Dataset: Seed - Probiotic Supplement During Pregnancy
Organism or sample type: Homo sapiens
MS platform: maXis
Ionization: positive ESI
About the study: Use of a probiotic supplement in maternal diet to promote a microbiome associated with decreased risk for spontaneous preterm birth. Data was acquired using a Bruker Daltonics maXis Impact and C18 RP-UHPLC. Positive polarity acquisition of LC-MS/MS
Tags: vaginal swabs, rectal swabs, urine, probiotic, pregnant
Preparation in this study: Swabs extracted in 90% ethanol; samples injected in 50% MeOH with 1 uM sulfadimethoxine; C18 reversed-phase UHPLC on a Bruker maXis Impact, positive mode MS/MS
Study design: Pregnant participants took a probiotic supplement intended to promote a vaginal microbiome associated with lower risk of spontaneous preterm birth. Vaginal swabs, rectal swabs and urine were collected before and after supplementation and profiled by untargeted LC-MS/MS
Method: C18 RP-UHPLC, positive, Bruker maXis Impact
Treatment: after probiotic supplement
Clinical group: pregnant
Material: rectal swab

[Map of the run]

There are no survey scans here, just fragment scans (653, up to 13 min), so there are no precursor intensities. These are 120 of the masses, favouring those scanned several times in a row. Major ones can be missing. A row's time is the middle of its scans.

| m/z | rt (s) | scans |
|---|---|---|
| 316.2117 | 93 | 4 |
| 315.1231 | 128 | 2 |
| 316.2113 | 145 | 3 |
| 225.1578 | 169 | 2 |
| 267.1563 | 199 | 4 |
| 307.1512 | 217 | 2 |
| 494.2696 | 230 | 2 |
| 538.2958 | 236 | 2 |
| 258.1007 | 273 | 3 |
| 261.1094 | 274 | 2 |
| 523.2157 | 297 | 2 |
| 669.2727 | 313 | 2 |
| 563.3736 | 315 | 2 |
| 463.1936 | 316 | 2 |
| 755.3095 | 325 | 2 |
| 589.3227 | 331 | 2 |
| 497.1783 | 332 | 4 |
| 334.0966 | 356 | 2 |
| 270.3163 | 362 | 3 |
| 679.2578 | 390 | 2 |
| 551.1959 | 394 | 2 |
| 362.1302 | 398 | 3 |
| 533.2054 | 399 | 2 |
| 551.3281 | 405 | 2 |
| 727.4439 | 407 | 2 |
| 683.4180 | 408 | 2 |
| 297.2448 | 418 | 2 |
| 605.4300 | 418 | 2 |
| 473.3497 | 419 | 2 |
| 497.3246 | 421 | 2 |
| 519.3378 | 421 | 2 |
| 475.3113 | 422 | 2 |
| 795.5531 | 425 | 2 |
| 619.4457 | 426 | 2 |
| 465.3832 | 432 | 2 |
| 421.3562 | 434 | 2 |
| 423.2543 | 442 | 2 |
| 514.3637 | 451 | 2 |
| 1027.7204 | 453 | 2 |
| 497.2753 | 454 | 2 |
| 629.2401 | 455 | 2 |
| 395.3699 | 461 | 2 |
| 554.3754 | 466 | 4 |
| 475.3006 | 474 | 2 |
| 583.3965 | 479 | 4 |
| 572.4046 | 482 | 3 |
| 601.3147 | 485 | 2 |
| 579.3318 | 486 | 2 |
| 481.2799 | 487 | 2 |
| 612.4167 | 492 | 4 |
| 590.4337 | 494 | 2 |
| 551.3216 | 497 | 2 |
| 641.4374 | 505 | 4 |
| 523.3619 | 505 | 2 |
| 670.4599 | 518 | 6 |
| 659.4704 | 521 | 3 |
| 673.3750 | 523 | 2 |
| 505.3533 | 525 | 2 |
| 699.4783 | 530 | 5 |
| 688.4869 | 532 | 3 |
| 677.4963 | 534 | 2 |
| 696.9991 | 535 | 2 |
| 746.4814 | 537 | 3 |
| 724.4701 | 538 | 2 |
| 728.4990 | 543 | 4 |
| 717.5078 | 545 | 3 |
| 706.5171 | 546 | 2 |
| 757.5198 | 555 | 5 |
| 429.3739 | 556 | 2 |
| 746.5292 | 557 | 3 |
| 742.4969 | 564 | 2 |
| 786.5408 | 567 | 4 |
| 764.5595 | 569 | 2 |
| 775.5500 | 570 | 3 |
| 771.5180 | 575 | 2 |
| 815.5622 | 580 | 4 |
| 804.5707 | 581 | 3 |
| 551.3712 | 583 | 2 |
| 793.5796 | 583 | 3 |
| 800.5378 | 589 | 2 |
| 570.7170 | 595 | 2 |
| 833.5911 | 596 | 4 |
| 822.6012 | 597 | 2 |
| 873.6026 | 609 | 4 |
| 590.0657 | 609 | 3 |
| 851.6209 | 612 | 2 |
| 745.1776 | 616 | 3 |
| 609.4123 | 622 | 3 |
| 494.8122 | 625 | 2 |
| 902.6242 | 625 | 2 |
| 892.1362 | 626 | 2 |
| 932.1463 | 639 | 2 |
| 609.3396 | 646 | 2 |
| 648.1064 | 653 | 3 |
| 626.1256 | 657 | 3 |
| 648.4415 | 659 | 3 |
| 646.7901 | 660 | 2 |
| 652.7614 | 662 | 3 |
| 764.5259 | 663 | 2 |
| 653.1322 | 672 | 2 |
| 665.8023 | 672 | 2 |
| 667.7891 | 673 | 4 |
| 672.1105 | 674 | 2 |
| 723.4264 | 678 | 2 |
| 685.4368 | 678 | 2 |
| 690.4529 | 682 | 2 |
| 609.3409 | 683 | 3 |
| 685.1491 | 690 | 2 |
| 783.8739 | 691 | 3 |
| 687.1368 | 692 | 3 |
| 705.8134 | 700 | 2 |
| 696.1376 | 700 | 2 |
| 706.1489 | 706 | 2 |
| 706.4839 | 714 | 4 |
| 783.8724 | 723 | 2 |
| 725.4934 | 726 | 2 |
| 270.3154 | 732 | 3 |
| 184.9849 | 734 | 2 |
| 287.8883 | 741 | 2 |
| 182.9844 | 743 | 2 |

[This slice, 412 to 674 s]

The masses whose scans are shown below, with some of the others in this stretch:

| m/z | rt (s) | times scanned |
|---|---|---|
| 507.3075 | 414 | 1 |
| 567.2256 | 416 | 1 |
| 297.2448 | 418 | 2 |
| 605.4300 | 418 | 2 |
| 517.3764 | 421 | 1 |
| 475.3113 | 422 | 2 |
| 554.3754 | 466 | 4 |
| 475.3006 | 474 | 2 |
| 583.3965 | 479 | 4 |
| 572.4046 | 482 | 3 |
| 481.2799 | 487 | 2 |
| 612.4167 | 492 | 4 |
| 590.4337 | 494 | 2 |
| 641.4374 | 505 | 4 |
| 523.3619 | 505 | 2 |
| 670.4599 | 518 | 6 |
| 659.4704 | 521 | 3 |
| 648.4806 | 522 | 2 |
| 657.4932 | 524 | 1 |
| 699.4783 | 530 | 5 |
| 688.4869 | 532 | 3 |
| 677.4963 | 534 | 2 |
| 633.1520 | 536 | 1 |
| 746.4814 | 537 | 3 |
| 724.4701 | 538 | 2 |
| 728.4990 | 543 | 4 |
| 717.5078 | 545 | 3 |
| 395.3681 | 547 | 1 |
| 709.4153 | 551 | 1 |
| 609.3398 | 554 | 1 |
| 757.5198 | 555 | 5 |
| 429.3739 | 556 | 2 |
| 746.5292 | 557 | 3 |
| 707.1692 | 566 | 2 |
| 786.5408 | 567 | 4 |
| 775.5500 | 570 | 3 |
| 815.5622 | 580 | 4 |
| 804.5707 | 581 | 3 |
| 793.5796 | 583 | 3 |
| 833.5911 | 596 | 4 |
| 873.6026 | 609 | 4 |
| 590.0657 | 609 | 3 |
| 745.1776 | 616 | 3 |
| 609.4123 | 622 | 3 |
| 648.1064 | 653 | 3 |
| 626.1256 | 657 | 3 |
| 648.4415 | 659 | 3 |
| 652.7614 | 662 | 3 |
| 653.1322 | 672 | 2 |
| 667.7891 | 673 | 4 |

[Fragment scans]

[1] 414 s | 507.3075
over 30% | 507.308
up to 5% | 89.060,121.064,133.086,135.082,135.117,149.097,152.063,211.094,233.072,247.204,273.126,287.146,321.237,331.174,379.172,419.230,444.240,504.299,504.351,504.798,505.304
Fragments with one fitting formula: 135.117 C10H15+, 89.060 C4H9O2+. Possible markers: 89.060 (polyethylene glycol unit).

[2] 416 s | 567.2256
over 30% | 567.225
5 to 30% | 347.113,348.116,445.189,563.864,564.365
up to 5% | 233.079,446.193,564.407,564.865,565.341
Best ion formula, uncertain: C29H36NaO10+. This scan alone may not settle the call.
Annotated peaks:
  567.225 = C29H36NaO10+ (precursor)
  445.189 = C24H29O8+

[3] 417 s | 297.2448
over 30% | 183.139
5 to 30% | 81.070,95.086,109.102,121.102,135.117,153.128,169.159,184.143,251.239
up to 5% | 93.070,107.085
Best ion formula, uncertain: C18H33O3+.
Annotated peaks:
  251.239 = C17H31O+ (CH2O2 lost)
  183.139 = C11H19O2+
  169.159 = C11H21O+
  153.128 = C10H17O+
  135.117 = C10H15+
  121.102 = C9H13+
  109.102 = C8H13+
  107.085 = C8H11+
  95.086 = C7H11+
  93.070 = C7H9+
  81.070 = C6H9+

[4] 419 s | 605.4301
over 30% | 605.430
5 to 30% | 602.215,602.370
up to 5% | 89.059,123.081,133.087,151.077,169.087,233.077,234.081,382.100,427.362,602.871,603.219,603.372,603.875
Best ion formula, uncertain: C32H61O10+. This ion alone may not settle the call.

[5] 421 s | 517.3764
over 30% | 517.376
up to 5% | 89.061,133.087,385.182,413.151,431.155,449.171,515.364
Best ion formula, uncertain: C26H54NaO8+. This scan alone may not settle the call.

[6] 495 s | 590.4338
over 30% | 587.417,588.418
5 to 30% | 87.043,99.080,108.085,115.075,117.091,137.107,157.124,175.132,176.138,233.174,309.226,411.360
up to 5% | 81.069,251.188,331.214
Fragments with one fitting formula: 157.124 C9H17O2+, 87.043 C4H7O2+.

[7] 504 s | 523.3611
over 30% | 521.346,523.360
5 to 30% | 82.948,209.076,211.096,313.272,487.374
Best ion formula, uncertain: C28H52NaO7+.

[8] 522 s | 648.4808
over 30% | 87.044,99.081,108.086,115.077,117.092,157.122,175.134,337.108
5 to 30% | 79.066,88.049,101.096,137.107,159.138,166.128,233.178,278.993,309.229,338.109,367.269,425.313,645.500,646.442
Fragments with one fitting formula: 117.092 C6H13O2+, 115.077 C6H11O2+, 87.044 C4H7O2+.

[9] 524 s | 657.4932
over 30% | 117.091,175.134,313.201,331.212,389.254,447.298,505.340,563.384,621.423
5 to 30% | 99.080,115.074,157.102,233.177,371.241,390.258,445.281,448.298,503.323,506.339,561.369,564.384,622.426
Candidate ion formulas, none certain: C37H69O9+, score 0.23.

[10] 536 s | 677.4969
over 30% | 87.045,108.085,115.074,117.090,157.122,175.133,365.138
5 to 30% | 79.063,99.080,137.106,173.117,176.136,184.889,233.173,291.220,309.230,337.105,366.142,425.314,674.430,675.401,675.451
Best ion formula, uncertain: C40H69O8+. This ion alone may not settle the call.
Annotated peaks:
  425.314 = C21H45O8+
  309.230 = C15H33O6+
  233.173 = C12H25O4+
  175.133 = C9H19O3+
  173.117 = C9H17O3+
  157.122 = C9H17O2+
  117.090 = C6H13O2+
  115.074 = C6H11O2+
  99.080 = C6H11O+
  87.045 = C4H7O2+

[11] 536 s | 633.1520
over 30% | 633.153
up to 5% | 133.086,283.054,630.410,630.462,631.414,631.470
Likely siloxane background ion. This scan alone may not settle the call.

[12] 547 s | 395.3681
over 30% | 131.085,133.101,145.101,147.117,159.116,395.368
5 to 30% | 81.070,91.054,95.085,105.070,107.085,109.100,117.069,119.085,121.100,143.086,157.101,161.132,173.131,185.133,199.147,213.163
C29H47+; most likely C29H50O2 as [M+H-2H2O]+. No structure assigned. Likely class: Steroids and steroid derivatives.
Annotated peaks:
  395.368 = C29H47+ (precursor)
  213.163 = C16H21+
  199.147 = C15H19+
  185.133 = C14H17+
  173.131 = C13H17+
  161.132 = C12H17+
  159.116 = C12H15+
  157.101 = C12H13+
  147.117 = C11H15+
  145.101 = C11H13+
  143.086 = C11H11+
  133.101 = C10H13+
  131.085 = C10H11+
  121.100 = C9H13+
  119.085 = C9H11+
  117.069 = C9H9+
  109.100 = C8H13+
  107.085 = C8H11+
  105.070 = C8H9+
  95.085 = C7H11+
  91.054 = C7H7+
  81.070 = C6H9+

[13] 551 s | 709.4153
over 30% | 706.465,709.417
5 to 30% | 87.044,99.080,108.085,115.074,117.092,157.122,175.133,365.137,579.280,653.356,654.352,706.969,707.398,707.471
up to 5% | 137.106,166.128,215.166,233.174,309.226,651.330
Precursor loses C4H8 to 653.356. Fragments with one fitting formula: 87.044 C4H7O2+.

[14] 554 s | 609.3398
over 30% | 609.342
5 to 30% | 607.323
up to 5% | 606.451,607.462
Best ion formula, uncertain: C34H50NaO8+.

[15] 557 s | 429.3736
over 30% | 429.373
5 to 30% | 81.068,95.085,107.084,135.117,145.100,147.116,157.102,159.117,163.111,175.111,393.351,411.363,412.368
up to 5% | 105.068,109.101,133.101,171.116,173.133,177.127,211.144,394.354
Tentatively CCC(CCC(C)C1CCC2C3C(=O)C=C4CC(O)CCC4(C)C3CCC12C)C(C)C or a related isomer (C29H48O2, [M+H]+).
Annotated peaks:
  429.373 = C29H49O2+ (precursor)
  411.363 = C29H47O+ (H2O lost)
  393.351 = C29H45+ (2 H2O lost)
  177.127 = C12H17O+
  175.111 = C12H15O+
  173.133 = C13H17+
  171.116 = C13H15+
  163.111 = C11H15O+
  159.117 = C12H15+
  157.102 = C12H13+
  147.116 = C11H15+
  145.100 = C11H13+
  135.117 = C10H15+
  133.101 = C10H13+
  109.101 = C8H13+
  107.084 = C8H11+
  105.068 = C8H9+
  95.085 = C7H11+
  81.068 = C6H9+
Structure candidates for C29H48O2 [M+H]+, most likely first:
  CCC(CCC(C)C1CCC2C3C(=O)C=C4CC(O)CCC4(C)C3CCC12C)C(C)C: 24%
  6alpha-hydroxystigmast-4-en-3-one, CCC(CCC(C)C1CCC2C3CC(O)C4=CC(=O)CCC4(C)C3CCC12C)C(C)C: 10%
  CCC(CCC(C)C1CCC2C3C(C=O)=C4CC(O)CCC4(C)C3CCC12C)C(C)C: 5%
  not listed: 61%

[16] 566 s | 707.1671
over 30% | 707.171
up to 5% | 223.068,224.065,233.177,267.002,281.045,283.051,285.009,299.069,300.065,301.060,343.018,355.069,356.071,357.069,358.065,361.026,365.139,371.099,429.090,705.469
Likely siloxane background ion. This scan alone may not settle the call.

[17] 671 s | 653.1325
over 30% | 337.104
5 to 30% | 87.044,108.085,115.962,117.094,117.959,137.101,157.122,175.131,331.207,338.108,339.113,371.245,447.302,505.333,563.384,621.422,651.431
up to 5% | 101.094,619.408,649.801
Fragments with one fitting formula: 87.044 C4H7O2+. Candidate ion formulas, none certain: C20H31N4NaO17P+, score 0.24.

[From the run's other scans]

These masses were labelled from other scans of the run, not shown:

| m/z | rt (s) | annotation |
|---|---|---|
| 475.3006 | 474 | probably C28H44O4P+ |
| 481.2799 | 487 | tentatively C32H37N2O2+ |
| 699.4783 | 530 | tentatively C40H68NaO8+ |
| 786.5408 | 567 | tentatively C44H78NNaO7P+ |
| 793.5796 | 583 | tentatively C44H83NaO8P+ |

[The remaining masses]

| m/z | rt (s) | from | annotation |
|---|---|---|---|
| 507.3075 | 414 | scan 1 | unassigned |
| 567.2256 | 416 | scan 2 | tentatively C29H36NaO10+ |
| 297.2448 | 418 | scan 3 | tentatively C18H33O3+ |
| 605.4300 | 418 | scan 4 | tentatively C32H61O10+ |
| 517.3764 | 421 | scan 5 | tentatively C26H54NaO8+ |
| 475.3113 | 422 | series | probably an ethoxylated polymer, one of a series 44.026 Da apart in neutral mass |
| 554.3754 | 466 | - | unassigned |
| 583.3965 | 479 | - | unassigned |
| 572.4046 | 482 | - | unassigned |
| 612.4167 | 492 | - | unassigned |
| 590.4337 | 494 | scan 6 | unassigned |
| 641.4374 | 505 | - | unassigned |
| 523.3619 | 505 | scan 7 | tentatively C28H52NaO7+ |
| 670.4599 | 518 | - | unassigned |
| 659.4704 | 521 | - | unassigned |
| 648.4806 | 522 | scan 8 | unassigned |
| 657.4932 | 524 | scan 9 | unassigned |
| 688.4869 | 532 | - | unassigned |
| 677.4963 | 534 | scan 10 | tentatively C40H69O8+ |
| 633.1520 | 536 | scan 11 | probably a siloxane background ion |
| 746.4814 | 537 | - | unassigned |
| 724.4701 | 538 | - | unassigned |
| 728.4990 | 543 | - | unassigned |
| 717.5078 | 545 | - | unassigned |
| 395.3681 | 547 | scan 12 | probably C29H50O2 [M+H-2H2O]+ |
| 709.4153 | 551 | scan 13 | unassigned |
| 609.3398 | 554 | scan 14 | tentatively C34H50NaO8+ |
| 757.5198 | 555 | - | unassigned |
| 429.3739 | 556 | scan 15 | tentatively CCC(CCC(C)C1CCC2C3C(=O)C=C4CC(O)CCC4(C)C3CCC12C)C(C)C or an isomer, C29H48O2 [M+H]+ |
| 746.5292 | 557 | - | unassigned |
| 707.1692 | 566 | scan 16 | probably a siloxane background ion |
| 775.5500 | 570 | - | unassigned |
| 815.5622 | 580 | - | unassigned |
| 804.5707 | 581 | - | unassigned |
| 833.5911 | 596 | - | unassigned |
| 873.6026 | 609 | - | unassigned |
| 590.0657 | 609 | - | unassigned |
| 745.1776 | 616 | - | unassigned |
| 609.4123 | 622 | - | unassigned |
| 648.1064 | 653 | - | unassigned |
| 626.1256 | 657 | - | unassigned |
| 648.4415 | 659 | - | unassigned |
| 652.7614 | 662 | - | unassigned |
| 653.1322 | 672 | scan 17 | unassigned |
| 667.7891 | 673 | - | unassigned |